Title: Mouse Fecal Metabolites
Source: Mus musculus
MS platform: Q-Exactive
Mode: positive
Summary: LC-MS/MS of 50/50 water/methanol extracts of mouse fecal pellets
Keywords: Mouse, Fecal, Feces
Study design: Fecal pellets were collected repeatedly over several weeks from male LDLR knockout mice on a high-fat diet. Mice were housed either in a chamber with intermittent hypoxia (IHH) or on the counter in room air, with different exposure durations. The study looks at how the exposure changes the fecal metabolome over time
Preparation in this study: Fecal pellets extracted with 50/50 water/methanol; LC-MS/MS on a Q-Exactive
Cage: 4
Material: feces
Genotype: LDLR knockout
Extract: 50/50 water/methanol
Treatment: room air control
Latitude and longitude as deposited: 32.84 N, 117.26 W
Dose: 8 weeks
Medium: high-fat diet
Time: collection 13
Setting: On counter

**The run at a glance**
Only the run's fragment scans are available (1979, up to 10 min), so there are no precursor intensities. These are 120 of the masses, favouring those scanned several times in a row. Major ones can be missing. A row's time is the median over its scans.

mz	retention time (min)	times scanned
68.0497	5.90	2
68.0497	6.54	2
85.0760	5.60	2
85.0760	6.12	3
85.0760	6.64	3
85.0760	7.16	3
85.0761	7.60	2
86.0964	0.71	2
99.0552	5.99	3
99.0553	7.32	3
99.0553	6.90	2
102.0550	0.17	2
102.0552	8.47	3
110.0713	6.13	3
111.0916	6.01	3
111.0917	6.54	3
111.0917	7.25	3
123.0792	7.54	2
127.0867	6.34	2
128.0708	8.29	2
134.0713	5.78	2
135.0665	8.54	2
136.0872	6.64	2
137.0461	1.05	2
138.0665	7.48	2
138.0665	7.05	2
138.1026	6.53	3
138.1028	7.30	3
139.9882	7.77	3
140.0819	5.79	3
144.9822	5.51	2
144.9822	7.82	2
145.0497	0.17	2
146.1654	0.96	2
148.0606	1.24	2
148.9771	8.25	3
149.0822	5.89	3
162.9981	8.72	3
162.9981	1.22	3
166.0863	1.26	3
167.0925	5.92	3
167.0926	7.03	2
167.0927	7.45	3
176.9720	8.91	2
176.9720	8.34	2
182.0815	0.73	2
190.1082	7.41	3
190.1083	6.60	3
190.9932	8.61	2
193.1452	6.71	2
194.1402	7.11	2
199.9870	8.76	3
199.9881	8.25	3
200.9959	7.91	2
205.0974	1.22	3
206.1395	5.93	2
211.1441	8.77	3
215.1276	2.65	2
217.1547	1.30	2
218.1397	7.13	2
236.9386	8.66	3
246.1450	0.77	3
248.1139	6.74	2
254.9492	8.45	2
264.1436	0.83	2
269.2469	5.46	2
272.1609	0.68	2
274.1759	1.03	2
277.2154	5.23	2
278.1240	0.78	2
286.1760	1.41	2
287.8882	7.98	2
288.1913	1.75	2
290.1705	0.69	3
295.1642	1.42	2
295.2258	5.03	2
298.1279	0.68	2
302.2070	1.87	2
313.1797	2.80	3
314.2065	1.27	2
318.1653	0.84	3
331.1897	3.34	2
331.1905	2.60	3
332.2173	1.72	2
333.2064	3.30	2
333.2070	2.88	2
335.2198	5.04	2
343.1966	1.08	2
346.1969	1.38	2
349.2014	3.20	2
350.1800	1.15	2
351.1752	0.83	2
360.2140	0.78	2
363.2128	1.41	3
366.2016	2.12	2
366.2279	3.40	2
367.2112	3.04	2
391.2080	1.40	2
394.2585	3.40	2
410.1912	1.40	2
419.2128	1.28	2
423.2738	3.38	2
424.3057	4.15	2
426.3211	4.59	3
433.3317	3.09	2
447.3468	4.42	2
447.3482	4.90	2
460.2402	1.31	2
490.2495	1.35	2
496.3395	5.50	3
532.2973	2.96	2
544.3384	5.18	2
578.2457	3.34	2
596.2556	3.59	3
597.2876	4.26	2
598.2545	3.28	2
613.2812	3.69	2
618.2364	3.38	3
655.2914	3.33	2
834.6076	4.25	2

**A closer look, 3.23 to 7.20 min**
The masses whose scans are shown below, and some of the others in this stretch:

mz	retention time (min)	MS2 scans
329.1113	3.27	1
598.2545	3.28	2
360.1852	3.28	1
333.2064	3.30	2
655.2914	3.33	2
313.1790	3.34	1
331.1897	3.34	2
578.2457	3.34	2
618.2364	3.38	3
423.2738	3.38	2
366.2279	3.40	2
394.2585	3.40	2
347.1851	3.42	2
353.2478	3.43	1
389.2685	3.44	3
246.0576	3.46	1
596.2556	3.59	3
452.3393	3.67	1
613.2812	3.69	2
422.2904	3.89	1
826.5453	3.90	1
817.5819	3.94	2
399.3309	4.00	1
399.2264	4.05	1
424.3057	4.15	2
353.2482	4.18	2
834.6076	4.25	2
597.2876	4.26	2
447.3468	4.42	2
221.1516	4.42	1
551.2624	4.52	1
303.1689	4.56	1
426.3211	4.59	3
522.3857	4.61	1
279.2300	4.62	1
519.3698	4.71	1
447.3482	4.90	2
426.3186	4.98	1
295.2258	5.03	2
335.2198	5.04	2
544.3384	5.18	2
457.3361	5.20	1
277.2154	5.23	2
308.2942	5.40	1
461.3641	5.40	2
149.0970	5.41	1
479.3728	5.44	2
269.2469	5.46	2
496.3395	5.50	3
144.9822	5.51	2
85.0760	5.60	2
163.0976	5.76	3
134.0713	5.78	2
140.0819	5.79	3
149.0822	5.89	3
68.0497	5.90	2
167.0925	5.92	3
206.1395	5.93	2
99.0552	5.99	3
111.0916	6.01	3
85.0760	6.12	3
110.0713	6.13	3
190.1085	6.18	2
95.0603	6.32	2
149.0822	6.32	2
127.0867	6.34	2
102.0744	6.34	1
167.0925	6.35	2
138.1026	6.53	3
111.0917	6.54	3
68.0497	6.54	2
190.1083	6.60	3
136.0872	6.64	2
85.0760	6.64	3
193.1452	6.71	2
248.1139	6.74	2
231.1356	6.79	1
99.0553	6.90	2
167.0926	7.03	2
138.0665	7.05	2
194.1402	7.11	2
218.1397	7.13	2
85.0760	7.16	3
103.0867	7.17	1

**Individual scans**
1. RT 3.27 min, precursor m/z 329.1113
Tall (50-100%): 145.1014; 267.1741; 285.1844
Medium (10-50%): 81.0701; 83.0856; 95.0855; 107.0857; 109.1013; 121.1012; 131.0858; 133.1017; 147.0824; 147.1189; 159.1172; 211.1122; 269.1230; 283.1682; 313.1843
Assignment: Likely formula C17H16N2O5 ([M+H]+, ion C17H17N2O5+). A better scan would help confirm this. (p = 0.72).
Fragment ions:
- 81.0701: C6H9+
- 83.0856: C6H11+
- 95.0855: C7H11+
- 107.0857: C8H11+
- 121.1012: C9H13+
- 131.0858: C10H11+
- 133.1017: C10H13+
- 145.1014: C11H13+
- 211.1122: C15H15O+

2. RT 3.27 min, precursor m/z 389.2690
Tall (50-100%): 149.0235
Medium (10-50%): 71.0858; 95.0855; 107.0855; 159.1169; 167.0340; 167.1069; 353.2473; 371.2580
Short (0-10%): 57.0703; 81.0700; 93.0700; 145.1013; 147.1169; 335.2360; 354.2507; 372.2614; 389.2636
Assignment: The ion is C24H37O4+. (p = 1.00).
Fragment ions:
- 57.0703: C4H9+
- 71.0858: C5H11+
- 81.0700: C6H9+
- 93.0700: C7H9+
- 95.0855: C7H11+
- 107.0855: C8H11+
- 145.1013: C11H13+
- 147.1169: C11H15+
- 149.0235: C8H5O3+
- 159.1169: C12H15+
- 167.0340: C8H7O4+
- 167.1069: C10H15O2+
- 335.2360: C24H31O+ (3 H2O lost)
- 353.2473: C24H33O2+ (2 H2O lost)
- 371.2580: C24H35O3+ (H2O lost)

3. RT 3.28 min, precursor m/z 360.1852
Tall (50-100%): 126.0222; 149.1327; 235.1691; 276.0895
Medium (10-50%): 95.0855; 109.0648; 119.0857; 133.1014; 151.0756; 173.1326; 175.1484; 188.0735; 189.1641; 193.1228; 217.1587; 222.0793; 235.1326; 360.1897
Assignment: Likely formula C17H29NO5S ([M+H]+, ion C17H30NO5S+). (p = 0.71).
Fragment ions:
- 95.0855: C7H11+
- 109.0648: C7H9O+
- 119.0857: C9H11+
- 126.0222: C2H8NO3S+
- 133.1014: C10H13+
- 149.1327: C11H17+
- 151.0756: C9H11O2+
- 173.1326: C13H17+
- 175.1484: C13H19+
- 188.0735: C8H14NO2S+
- 189.1641: C14H21+
- 193.1228: C12H17O2+
- 217.1587: C15H21O+
- 222.0793: C8H16NO4S+
- 235.1326: C14H19O3+
- 235.1691: C15H23O2+
- 276.0895: C11H18NO5S+ (C6H12 lost)

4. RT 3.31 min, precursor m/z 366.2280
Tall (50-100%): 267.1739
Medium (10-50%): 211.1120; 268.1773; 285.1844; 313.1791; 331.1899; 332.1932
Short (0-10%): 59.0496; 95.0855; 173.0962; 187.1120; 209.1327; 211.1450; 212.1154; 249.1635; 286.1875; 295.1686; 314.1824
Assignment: Likely formula C20H28O5 ([M+NH4]+, ion C20H32NO5+). (p = 0.95).
Fragment ions:
- 59.0496: C3H7O+
- 173.0962: C12H13O+
- 187.1120: C13H15O+
- 249.1635: C19H21+
- 267.1739: C19H23O+
- 285.1844: C19H25O2+
- 313.1791: C20H25O3+ (2 H2O + NH3 lost)
- 331.1899: C20H27O4+ (H2O + NH3 lost)

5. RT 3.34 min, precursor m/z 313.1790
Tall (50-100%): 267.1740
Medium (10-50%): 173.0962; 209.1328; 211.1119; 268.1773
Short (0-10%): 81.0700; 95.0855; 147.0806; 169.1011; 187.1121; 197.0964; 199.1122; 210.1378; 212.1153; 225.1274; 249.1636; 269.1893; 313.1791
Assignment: Appears at about the same time as scan 4, and the two masses fit one molecule, C20H28O5, as [M+NH4]+ there and [M+H-2H2O]+ here. The ion is then C20H25O3+.
Fragment ions:
- 81.0700: C6H9+
- 95.0855: C7H11+
- 173.0962: C12H13O+
- 187.1121: C13H15O+
- 197.0964: C14H13O+
- 209.1328: C16H17+
- 211.1119: C15H15O+
- 225.1274: C16H17O+ (C4H8O2 lost)
- 249.1636: C19H21+ (CH2O2 + H2O lost)
- 267.1740: C19H23O+ (CH2O2 lost)
- 269.1893: C19H25O+ (CO2 lost)
- 313.1791: C20H25O3+ precursor

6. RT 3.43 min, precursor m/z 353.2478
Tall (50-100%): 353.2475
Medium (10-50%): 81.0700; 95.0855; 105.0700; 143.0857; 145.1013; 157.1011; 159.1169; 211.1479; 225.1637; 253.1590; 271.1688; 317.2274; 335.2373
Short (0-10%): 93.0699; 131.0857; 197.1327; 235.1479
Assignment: The ion is C24H33O2+. May be an in-source fragment. (p = 0.99).
Fragment ions:
- 81.0700: C6H9+
- 93.0699: C7H9+
- 95.0855: C7H11+
- 105.0700: C8H9+
- 131.0857: C10H11+
- 143.0857: C11H11+
- 145.1013: C11H13+
- 157.1011: C12H13+
- 159.1169: C12H15+
- 197.1327: C15H17+
- 211.1479: C16H19+
- 225.1637: C17H21+
- 235.1479: C18H19+
- 253.1590: C18H21O+
- 271.1688: C18H23O2+ (C6H10 lost)
- 317.2274: C24H29+ (2 H2O lost)
- 335.2373: C24H31O+ (H2O lost)
- 353.2475: C24H33O2+ precursor

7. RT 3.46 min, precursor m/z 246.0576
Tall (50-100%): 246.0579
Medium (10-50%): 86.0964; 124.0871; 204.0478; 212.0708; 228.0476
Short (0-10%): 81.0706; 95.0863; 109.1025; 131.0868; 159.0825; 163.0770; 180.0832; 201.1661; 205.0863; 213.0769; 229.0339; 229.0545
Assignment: Likely formula C13H11NO2S ([M+H]+, ion C13H12NO2S+). (p = 0.83).
Fragment ions:
- 204.0478: C11H10NOS+ (C2H2O lost)
- 212.0708: C13H10NO2+ (H2S lost)
- 228.0476: C13H10NOS+ (H2O lost)
- 229.0545: C13H11NOS+•
- 246.0579: C13H12NO2S+ precursor

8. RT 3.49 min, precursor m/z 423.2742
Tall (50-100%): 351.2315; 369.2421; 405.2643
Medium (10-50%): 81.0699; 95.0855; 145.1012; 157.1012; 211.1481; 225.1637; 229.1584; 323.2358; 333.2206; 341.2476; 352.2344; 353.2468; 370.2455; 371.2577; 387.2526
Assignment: Likely formula C24H38O6 ([M+H]+, ion C24H39O6+). (p = 0.97).
Ranked candidates for C24H38O6 [M+H]+:
- CC(CCC(=O)O)C1CCC2C3C(O)CC4CC(O)CCC4(C)C3C(=O)C(O)C12C: 0.23
- CC(CCC(=O)O)C1CCC2C3C(=O)C(O)C4CC(O)CCC4(C)C3CC(O)C12C: 0.14
- CC(CCC(=O)O)C1CCC2C3C(O)CC4CC(O)CCC4(C)C3(O)CC(=O)C12C: 0.04
- other: 0.59
Fragment ions:
- 81.0699: C6H9+
- 95.0855: C7H11+
- 145.1012: C11H13+
- 157.1012: C12H13+
- 211.1481: C16H19+
- 225.1637: C17H21+
- 229.1584: C16H21O+
- 323.2358: C23H31O+
- 333.2206: C24H29O+
- 341.2476: C23H33O2+
- 351.2315: C24H31O2+
- 369.2421: C24H33O3+ (3 H2O lost)
- 387.2526: C24H35O4+ (2 H2O lost)
- 405.2643: C24H37O5+ (H2O lost)

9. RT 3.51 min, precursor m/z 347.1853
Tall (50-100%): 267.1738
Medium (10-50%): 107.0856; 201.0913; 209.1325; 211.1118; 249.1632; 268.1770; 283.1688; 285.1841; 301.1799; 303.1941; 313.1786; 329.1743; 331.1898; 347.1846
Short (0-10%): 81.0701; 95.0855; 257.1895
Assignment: The ion is C20H27O5+. (p = 1.00).
Fragment ions:
- 81.0701: C6H9+
- 95.0855: C7H11+
- 107.0856: C8H11+
- 201.0913: C13H13O2+
- 209.1325: C16H17+
- 211.1118: C15H15O+
- 249.1632: C19H21+
- 257.1895: C18H25O+ (C2H2O4 lost)
- 267.1738: C19H23O+ (CH4O4 lost)
- 283.1688: C19H23O2+ (CH2O2 + H2O lost)
- 285.1841: C19H25O2+ (CH2O3 lost)
- 301.1799: C19H25O3+ (CH2O2 lost)
- 303.1941: C19H27O3+ (CO2 lost)
- 329.1743: C20H25O4+ (H2O lost)
- 347.1846: C20H27O5+ precursor

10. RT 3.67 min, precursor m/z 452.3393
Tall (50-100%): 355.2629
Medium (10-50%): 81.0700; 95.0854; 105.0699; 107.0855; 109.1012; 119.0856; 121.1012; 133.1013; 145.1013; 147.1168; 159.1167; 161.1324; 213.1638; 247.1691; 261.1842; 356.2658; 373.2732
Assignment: Tentative composition C26H46NO5+. (p = 0.74).
Fragment ions:
- 81.0700: C6H9+
- 95.0854: C7H11+
- 105.0699: C8H9+
- 107.0855: C8H11+
- 109.1012: C8H13+
- 119.0856: C9H11+
- 121.1012: C9H13+
- 133.1013: C10H13+
- 145.1013: C11H13+
- 147.1168: C11H15+
- 159.1167: C12H15+
- 161.1324: C12H17+
- 213.1638: C16H21+
- 247.1691: C16H23O2+
- 261.1842: C17H25O2+
- 355.2629: C24H35O2+
- 373.2732: C24H37O3+

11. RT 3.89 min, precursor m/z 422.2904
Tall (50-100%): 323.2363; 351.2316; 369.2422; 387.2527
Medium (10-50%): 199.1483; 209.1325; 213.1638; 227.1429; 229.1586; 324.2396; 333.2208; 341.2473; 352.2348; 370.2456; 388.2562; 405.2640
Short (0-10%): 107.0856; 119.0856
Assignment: [M+NH4]+ of C24H36O5; a weak lead is 3a-7,12-diketo-cholanic-acid, CC(CCC(=O)O)C1CCC2C3C(=O)CC4CC(O)CCC4(C)C3CC(=O)C12C or something close to it. (p = 0.66). Likely class: Steroids and steroid derivatives.
Ranked candidates for C24H36O5 [M+NH4]+:
- 3a-7,12-diketo-cholanic-acid, CC(CCC(=O)O)C1CCC2C3C(=O)CC4CC(O)CCC4(C)C3CC(=O)C12C: 0.34
- 3alpha-Hydroxy-1,7-dioxo-5beta-cholan-24-oic Acid, CC(CCC(=O)O)C1CCC2C3C(=O)CC4CC(O)CC(=O)C4(C)C3CCC12C: 0.05
- CC(CCC(=O)O)C1CCC2C3CC(=O)C4CC(=O)CCC4(C)C3CC(O)C12C: 0.03
- other: 0.58
Fragment ions:
- 107.0856: C8H11+
- 119.0856: C9H11+
- 199.1483: C15H19+
- 209.1325: C16H17+
- 213.1638: C16H21+
- 227.1429: C16H19O+
- 229.1586: C16H21O+
- 323.2363: C23H31O+
- 333.2208: C24H29O+
- 341.2473: C23H33O2+
- 351.2316: C24H31O2+
- 369.2422: C24H33O3+ (2 H2O + NH3 lost)
- 387.2527: C24H35O4+ (H2O + NH3 lost)
- 405.2640: C24H37O5+ (NH3 lost)

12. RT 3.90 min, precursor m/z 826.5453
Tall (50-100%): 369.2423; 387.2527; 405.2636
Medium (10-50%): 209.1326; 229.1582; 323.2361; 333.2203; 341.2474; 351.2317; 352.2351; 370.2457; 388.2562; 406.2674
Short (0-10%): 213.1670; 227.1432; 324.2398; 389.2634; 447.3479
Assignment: Elutes with scan 11, and together they fit one molecule, C24H36O5, as [M+NH4]+ there and [2M+NH4]+ here. So this ion is probably C48H76NO10+.
Fragment ions:
- 209.1326: C16H17+
- 227.1432: C16H19O+
- 229.1582: C16H21O+
- 323.2361: C23H31O+
- 333.2203: C24H29O+
- 341.2474: C23H33O2+
- 351.2317: C24H31O2+
- 369.2423: C24H33O3+
- 387.2527: C24H35O4+
- 405.2636: C24H37O5+
- 447.3479: C28H47O4+

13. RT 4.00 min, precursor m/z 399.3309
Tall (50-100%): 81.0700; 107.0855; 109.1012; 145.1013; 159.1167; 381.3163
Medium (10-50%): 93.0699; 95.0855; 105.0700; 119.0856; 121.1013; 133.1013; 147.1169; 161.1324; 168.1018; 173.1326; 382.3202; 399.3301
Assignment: By mass alone: 173.1326 C13H17+, 161.1324 C12H17+, 159.1167 C12H15+, 147.1169 C11H15+, 145.1013 C11H13+, 133.1013 C10H13+, 121.1013 C9H13+, 119.0856 C9H11+, 109.1012 C8H13+, 107.0855 C8H11+, 105.0700 C8H9+, 95.0855 C7H11+, 93.0699 C7H9+, 81.0700 C6H9+.

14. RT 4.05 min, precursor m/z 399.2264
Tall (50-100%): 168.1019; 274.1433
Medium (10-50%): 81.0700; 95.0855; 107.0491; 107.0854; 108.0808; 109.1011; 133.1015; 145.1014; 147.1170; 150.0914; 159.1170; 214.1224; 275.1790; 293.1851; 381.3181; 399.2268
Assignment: Tentative composition C23H31N2O4+. A better scan would help confirm this. (p = 0.72).
Fragment ions:
- 81.0700: C6H9+
- 95.0855: C7H11+
- 107.0491: C7H7O+
- 107.0854: C8H11+
- 108.0808: C7H10N+
- 109.1011: C8H13+
- 133.1015: C10H13+
- 145.1014: C11H13+
- 147.1170: C11H15+
- 150.0914: C9H12NO+
- 159.1170: C12H15+
- 168.1019: C9H14NO2+
- 214.1224: C14H16NO+
- 274.1433: C16H20NO3+
- 275.1790: C21H23+
- 293.1851: C16H25N2O3+
- 399.2268: C23H31N2O4+ precursor

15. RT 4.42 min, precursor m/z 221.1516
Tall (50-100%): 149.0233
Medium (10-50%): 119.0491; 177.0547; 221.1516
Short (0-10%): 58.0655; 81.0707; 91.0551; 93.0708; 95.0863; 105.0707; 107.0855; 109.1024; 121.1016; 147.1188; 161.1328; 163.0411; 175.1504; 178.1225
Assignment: By mass alone: 58.0655 C3H8N+.

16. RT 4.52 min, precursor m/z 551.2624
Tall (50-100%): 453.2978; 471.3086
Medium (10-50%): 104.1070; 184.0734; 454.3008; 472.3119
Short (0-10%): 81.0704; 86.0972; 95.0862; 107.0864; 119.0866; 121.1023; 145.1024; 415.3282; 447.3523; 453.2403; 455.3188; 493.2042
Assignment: Losses from the precursor: SO3 to 471.3086. By mass alone: 104.1070 C5H14NO+, 95.0862 C7H11+, 86.0972 C5H12N+. Often a marker: 104.1070 (choline); isomers are possible.

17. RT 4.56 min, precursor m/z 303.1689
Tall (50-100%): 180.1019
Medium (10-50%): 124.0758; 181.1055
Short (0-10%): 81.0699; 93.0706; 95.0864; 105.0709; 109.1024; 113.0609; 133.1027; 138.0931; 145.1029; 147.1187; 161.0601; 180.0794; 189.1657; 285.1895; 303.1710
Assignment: Tentative composition C17H23N2O3+. (p = 0.53).
Fragment ions:
- 81.0699: C6H9+
- 113.0609: C6H9O2+
- 124.0758: C7H10NO+
- 161.0601: C10H9O2+
- 180.1019: C10H14NO2+
- 303.1710: C17H23N2O3+ precursor

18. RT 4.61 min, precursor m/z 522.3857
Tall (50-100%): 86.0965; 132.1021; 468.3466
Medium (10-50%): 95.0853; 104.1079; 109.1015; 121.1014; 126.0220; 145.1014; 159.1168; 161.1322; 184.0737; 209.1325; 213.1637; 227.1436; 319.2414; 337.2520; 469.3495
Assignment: By mass alone: 161.1322 C12H17+, 159.1168 C12H15+, 145.1014 C11H13+, 121.1014 C9H13+, 109.1015 C8H13+, 104.1079 C5H14NO+, 95.0853 C7H11+, 86.0965 C5H12N+.

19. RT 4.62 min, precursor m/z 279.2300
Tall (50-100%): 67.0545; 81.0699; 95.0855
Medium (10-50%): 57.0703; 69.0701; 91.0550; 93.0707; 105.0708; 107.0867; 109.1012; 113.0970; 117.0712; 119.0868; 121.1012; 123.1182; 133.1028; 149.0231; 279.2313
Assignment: A weak lead: FA 16:0, C16H32O2, [M+Na]+. This ion alone may not settle the call. (p = 0.56).
Fragment ions:
- 57.0703: C4H9+
- 67.0545: C5H7+
- 69.0701: C5H9+
- 81.0699: C6H9+
- 93.0707: C7H9+
- 95.0855: C7H11+
- 107.0867: C8H11+
- 109.1012: C8H13+
- 113.0970: C7H13O+
- 121.1012: C9H13+
- 279.2313: C16H32NaO2+ precursor

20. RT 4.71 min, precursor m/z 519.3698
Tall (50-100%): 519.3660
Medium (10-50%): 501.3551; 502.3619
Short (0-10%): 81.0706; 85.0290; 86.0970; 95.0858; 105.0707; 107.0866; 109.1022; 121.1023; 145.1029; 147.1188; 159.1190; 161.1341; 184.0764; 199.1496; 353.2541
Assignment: By mass alone: 121.1023 C9H13+, 109.1022 C8H13+, 107.0866 C8H11+, 105.0707 C8H9+, 95.0858 C7H11+, 86.0970 C5H12N+, 85.0290 C4H5O2+, 81.0706 C6H9+.

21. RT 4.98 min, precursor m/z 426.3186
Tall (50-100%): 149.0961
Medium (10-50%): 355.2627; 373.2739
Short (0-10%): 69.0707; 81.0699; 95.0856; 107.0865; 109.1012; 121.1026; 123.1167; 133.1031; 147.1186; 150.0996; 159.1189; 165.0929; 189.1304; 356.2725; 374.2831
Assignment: [M+NH4]+ of C24H40O5; a weak lead is cholic acid, CC(CCC(=O)O)C1CCC2C3C(O)CC4CC(O)CCC4(C)C3CC(O)C12C or something close to it. (p = 0.58). Likely class: Steroids and steroid derivatives.
Fragment ions:
- 69.0707: C5H9+
- 81.0699: C6H9+
- 95.0856: C7H11+
- 107.0865: C8H11+
- 109.1012: C8H13+
- 123.1167: C9H15+
- 149.0961: C10H13O+
- 355.2627: C24H35O2+
- 373.2739: C24H37O3+ (2 H2O + NH3 lost)

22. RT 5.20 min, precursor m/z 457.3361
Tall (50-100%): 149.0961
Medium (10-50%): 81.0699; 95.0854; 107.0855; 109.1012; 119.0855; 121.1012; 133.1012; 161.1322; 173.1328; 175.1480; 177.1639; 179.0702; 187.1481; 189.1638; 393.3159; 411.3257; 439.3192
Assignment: By mass alone: 173.1328 C13H17+, 161.1322 C12H17+, 133.1012 C10H13+, 121.1012 C9H13+, 119.0855 C9H11+, 109.1012 C8H13+, 107.0855 C8H11+, 95.0854 C7H11+, 81.0699 C6H9+.

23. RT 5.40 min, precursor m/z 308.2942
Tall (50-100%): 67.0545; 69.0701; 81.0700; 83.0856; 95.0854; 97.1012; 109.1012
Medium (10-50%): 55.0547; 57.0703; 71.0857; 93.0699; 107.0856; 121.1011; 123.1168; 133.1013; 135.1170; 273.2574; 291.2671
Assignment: A weak lead: FA 20:2 amide, C20H37NO, [M+H]+. (p = 0.58).
Fragment ions:
- 55.0547: C4H7+
- 57.0703: C4H9+
- 67.0545: C5H7+
- 69.0701: C5H9+
- 71.0857: C5H11+
- 81.0700: C6H9+
- 83.0856: C6H11+
- 93.0699: C7H9+
- 95.0854: C7H11+
- 97.1012: C7H13+
- 107.0856: C8H11+
- 109.1012: C8H13+
- 121.1011: C9H13+
- 123.1168: C9H15+
- 133.1013: C10H13+
- 135.1170: C10H15+
- 273.2574: C20H33+ (H2O + NH3 lost)
- 291.2671: C20H35O+ (NH3 lost)

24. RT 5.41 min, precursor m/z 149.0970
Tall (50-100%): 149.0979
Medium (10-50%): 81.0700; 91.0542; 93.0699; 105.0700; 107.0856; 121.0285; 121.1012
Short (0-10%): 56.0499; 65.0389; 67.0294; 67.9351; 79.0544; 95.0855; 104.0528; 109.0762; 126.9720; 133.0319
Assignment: Losses from the precursor: CO to 121.1012, C2H2O to 107.0856. By mass alone: 121.1012 C9H13+, 107.0856 C8H11+, 105.0700 C8H9+, 95.0855 C7H11+, 93.0699 C7H9+, 91.0542 C7H7+, 81.0700 C6H9+, 79.0544 C6H7+, 65.0389 C5H5+. Often a marker: 91.0542 (benzyl or tropylium); isomers are possible.

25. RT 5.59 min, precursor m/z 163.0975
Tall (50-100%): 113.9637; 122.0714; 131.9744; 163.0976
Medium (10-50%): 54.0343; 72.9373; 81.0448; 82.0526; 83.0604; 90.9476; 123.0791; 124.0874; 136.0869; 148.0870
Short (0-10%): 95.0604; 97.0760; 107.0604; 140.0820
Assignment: The ion is C8H11N4+.

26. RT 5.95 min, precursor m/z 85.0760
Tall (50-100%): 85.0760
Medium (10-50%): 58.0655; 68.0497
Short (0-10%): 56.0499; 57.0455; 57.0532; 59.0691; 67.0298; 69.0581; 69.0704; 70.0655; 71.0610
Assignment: Likely formula C4H8N2 ([M+H]+, ion C4H9N2+). (p = 0.86).
Fragment ions:
- 56.0499: C3H6N+ (CH3N lost)
- 57.0455: C2H5N2+ (C2H4 lost)
- 58.0655: C3H8N+ (HCN lost)
- 68.0497: C4H6N+ (NH3 lost)
- 85.0760: C4H9N2+ precursor

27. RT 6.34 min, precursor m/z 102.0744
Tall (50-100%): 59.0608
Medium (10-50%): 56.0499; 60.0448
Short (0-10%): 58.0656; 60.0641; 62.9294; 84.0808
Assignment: Tentative composition C4H9N2O+. The selected precursor is its M+1 isotope peak. (p = 0.51)

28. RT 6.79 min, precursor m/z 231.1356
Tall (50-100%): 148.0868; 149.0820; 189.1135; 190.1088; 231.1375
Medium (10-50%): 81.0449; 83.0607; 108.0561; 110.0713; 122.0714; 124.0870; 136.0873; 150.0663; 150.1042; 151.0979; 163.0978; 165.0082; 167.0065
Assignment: By mass alone: 83.0607 C4H7N2+, 81.0449 C4H5N2+. Formula candidates: C11H15N6+ 0.10.

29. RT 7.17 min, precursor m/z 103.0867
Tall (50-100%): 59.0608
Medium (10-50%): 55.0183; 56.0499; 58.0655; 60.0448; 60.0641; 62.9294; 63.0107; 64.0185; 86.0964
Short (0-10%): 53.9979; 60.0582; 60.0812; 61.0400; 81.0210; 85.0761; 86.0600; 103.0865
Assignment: Likely formula C4H10N2O ([M+H]+, ion C4H11N2O+). (p = 0.82).
Fragment ions:
- 55.0183: C3H3O+
- 56.0499: C3H6N+ (CH5NO lost)
- 58.0655: C3H8N+ (CH3NO lost)
- 59.0608: C2H7N2+ (C2H4O lost)
- 60.0448: C2H6NO+ (C2H5N lost)
- 60.0812: C3H10N+ (HNCO lost)
- 85.0761: C4H9N2+ (H2O lost)
- 86.0600: C4H8NO+ (NH3 lost)
- 103.0865: C4H11N2O+ precursor

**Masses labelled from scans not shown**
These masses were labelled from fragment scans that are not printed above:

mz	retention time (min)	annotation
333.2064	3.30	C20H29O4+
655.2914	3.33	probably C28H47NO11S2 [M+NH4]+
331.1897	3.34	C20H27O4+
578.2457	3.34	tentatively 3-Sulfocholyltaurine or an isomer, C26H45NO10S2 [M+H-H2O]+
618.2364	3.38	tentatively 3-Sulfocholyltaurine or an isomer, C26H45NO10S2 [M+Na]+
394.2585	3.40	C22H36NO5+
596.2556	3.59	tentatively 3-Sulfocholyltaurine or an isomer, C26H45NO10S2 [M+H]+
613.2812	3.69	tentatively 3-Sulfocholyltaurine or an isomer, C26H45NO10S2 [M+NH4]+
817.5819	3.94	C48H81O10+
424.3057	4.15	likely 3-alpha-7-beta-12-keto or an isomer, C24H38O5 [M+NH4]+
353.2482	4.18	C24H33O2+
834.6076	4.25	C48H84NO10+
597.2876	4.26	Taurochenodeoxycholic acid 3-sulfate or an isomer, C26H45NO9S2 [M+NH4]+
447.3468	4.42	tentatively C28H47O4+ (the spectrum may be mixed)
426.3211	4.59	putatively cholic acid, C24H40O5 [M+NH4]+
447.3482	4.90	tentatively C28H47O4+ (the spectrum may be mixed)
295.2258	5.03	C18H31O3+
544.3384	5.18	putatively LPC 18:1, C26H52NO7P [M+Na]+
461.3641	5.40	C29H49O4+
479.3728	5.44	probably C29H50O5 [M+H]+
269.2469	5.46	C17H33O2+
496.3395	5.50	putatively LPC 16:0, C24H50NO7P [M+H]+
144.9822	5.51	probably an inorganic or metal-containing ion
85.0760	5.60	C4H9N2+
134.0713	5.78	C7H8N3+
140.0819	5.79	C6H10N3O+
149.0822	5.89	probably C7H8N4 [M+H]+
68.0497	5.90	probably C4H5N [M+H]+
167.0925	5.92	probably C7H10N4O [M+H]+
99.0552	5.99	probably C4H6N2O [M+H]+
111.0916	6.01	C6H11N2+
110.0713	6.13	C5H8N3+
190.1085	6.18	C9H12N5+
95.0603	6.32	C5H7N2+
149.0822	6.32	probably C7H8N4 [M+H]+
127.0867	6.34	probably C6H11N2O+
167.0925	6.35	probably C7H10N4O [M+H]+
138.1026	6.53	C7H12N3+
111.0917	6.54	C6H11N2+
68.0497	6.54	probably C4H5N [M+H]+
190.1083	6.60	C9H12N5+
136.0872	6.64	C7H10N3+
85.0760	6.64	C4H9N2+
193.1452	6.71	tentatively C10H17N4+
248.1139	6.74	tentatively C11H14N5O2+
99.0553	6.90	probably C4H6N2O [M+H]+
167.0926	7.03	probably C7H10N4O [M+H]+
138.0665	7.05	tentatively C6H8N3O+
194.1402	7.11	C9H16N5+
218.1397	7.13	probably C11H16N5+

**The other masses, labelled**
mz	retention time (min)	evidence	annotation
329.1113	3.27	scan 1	probably C17H16N2O5 [M+H]+
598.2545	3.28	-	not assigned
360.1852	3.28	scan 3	probably C17H29NO5S [M+H]+
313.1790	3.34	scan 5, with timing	probably [M+H-2H2O]+ of the molecule that gives 366.2279 (C20H28O5)
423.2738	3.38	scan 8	probably C24H38O6 [M+H]+
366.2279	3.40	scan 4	probably C20H28O5 [M+NH4]+
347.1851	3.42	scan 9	C20H27O5+
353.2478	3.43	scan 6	C24H33O2+
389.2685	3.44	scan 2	C24H37O4+
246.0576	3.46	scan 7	probably C13H11NO2S [M+H]+
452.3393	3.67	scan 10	tentatively C26H46NO5+
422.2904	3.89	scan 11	tentatively 3a-7,12-diketo-cholanic-acid or an isomer, C24H36O5 [M+NH4]+
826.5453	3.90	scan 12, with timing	probably [2M+NH4]+ of the molecule that gives 422.2904 (tentatively 3a-7,12-diketo-cholanic-acid or an isomer)
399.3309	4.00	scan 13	not assigned
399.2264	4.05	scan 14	tentatively C23H31N2O4+
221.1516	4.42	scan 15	not assigned
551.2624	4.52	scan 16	not assigned
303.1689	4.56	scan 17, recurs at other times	tentatively C17H23N2O3+ (perhaps background, or a peak's tail)
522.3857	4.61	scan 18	not assigned
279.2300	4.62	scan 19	tentatively FA 16:0, C16H32O2 [M+Na]+
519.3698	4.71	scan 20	not assigned
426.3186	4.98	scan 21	tentatively cholic acid or an isomer, C24H40O5 [M+NH4]+
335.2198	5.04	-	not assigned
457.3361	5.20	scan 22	not assigned
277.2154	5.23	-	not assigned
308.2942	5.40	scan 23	tentatively FA 20:2 amide, C20H37NO [M+H]+
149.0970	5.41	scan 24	not assigned
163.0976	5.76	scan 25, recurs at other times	probably C8H11N4+ (perhaps background, or a peak's tail)
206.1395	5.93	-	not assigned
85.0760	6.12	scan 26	probably C4H8N2 [M+H]+
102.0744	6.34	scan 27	perhaps an isotope peak of C4H9N2O+
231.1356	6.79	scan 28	not assigned
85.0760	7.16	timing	probably [M+H-H2O]+ of the molecule that gives 103.0867 (C4H10N2O)
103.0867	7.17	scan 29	probably C4H10N2O [M+H]+

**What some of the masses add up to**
- At 3.40 min, 2 masses probably come from one molecule, C20H28O5: 366.2279 [M+NH4]+ and 313.1790 [M+H-2H2O]+.
- At 3.89 min, 2 masses probably come from one molecule, tentatively 3a-7,12-diketo-cholanic-acid or an isomer (C24H36O5): 422.2904 [M+NH4]+ and 826.5453 [2M+NH4]+.
- At 7.17 min, 2 masses probably come from one molecule, C4H10N2O: 103.0867 [M+H]+ and 85.0760 [M+H-H2O]+.